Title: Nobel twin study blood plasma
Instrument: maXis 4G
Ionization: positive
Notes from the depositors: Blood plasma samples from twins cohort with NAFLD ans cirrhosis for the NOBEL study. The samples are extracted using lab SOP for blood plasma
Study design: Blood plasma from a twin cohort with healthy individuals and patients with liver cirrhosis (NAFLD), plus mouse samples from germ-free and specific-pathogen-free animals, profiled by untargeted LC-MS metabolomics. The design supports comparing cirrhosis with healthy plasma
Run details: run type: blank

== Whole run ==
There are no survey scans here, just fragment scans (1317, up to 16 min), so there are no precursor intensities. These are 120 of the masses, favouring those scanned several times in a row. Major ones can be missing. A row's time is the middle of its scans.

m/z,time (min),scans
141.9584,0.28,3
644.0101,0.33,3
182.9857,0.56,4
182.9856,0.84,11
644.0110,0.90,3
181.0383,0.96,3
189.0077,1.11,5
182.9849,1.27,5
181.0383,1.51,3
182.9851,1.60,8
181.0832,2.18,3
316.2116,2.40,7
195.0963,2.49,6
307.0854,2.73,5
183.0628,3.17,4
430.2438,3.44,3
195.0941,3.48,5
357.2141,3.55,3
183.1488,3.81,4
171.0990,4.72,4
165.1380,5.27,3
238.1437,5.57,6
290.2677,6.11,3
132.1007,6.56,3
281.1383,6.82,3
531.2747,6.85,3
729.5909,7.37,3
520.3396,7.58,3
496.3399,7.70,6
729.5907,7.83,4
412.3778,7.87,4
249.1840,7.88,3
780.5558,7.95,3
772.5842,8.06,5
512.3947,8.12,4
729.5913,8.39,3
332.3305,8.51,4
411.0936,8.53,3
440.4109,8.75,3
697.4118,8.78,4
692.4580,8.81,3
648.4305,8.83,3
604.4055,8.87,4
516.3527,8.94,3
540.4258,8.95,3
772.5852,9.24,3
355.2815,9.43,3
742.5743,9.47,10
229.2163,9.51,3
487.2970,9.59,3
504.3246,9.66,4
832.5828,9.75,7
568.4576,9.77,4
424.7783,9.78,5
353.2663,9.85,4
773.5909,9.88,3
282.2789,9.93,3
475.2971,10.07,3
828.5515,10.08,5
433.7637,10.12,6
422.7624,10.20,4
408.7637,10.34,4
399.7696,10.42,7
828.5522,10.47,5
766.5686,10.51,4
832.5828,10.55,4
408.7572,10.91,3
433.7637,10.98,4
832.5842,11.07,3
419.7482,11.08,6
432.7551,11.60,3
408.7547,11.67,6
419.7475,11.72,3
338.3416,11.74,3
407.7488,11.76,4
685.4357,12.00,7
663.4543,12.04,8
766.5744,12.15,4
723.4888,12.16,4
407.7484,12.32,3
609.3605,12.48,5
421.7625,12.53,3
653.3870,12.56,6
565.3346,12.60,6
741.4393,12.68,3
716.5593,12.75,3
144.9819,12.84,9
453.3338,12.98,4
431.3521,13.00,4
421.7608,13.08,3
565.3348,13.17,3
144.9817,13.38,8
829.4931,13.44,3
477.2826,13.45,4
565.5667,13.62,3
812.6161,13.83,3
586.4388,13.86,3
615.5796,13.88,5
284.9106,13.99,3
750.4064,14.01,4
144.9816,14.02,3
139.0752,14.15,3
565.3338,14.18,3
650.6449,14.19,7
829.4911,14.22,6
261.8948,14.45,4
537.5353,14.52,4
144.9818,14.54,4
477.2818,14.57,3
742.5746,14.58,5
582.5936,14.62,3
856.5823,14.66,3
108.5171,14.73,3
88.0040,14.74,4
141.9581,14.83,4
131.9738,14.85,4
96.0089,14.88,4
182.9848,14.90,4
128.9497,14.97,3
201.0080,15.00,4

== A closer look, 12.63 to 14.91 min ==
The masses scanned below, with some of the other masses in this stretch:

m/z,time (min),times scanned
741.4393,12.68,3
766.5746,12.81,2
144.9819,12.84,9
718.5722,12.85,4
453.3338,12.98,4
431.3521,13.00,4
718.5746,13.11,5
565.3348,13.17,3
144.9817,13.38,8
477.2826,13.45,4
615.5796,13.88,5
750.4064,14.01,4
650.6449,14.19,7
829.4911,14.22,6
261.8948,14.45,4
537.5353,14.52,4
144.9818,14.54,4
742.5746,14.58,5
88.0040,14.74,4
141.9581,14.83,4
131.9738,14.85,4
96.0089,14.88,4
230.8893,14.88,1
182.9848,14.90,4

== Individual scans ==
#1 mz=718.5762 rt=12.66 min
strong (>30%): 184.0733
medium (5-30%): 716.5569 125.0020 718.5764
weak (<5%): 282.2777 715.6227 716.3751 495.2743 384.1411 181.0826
Level 3: PC O-32:1 | C40H80NO7P | [M+H]+. Only the total of carbons and double bonds is known.

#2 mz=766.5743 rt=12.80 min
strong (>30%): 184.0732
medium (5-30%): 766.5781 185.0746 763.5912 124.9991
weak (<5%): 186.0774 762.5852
Level 3: PC O-36:5 | C44H80NO7P | [M+H]+.
Fragment ions:
124.9991: C2H6O4P+
766.5781: C44H81NO7P+ precursor

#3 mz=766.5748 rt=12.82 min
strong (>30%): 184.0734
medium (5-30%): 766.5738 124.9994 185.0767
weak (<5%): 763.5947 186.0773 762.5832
[M+H]+ of PC O-36:5, C44H80NO7P (rule-based lipid annotation).
Fragment ions:
124.9994: C2H6O4P+
766.5738: C44H81NO7P+ precursor

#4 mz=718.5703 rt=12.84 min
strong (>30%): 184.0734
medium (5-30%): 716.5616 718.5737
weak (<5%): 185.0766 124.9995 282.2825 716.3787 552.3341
Ion C40H81NO7P+, likely [M+H]+ of C40H80NO7P; structure open. (p = 0.92) Class: Glycerophospholipids. This scan alone may not settle the call.

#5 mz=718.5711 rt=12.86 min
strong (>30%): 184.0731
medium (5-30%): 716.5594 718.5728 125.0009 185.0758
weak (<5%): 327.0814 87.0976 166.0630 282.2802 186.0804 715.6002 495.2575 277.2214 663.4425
Level 3: PC O-32:1 | C40H80NO7P | [M+H]+.

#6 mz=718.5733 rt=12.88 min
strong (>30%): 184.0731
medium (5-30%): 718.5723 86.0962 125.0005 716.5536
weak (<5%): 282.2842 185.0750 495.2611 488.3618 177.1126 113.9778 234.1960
ether phosphatidylcholine; PC O-32:1; C40H80NO7P; [M+H]+. Sum composition; the individual chains are not resolved.
Fragment ions:
86.0962: C5H12N+
718.5723: C40H81NO7P+ precursor

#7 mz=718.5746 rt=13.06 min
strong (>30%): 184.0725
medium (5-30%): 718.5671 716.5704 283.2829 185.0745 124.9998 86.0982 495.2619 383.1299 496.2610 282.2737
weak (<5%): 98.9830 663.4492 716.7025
Lipid: PC O-32:1 (C40H80NO7P, [M+H]+).
Fragment ions:
98.9830: H4O4P+
124.9998: C2H6O4P+
718.5671: C40H81NO7P+ precursor

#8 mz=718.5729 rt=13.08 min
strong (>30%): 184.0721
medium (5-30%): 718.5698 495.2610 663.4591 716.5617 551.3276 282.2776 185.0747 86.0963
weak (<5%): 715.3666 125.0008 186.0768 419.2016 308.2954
Lipid: PC O-32:1 (C40H80NO7P, [M+H]+).
Fragment ions:
86.0963: C5H12N+
282.2776: C18H36NO+
718.5698: C40H81NO7P+ precursor

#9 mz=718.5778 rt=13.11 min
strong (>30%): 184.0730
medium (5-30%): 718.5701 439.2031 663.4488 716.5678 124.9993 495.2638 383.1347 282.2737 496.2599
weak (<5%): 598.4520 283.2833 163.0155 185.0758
[M+H]+ of PC O-32:1, C40H80NO7P (rule-based lipid annotation).
Fragment ions:
124.9993: C2H6O4P+
718.5701: C40H81NO7P+ precursor

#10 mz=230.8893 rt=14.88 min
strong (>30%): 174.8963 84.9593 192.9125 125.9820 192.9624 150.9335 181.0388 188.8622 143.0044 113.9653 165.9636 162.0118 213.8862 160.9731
Likely inorganic or metal-containing ion. (p = 0.65)

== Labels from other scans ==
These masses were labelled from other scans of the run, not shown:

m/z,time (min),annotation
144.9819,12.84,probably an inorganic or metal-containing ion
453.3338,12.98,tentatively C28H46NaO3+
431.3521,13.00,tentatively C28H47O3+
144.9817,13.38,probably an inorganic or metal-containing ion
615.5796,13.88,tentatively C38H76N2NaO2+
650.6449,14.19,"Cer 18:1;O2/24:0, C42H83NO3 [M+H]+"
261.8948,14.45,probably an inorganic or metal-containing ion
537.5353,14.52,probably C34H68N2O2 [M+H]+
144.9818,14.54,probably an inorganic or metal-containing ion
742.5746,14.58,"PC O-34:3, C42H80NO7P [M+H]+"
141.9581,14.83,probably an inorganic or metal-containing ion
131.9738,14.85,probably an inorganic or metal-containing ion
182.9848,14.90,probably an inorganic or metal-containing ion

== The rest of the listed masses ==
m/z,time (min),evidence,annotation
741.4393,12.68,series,"likely an ethoxylated polymer, in a series with steps of C2H4O"
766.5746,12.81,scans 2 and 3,"PC O-36:5, C44H80NO7P [M+H]+"
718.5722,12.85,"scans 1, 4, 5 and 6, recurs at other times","PC O-32:1, C40H80NO7P [M+H]+ (perhaps background, or a peak's tail)"
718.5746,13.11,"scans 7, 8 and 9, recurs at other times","PC O-32:1, C40H80NO7P [M+H]+ (perhaps background, or a peak's tail)"
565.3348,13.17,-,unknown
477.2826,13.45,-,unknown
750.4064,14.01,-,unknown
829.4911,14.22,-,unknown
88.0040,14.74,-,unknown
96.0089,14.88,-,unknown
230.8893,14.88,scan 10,probably an inorganic or metal-containing ion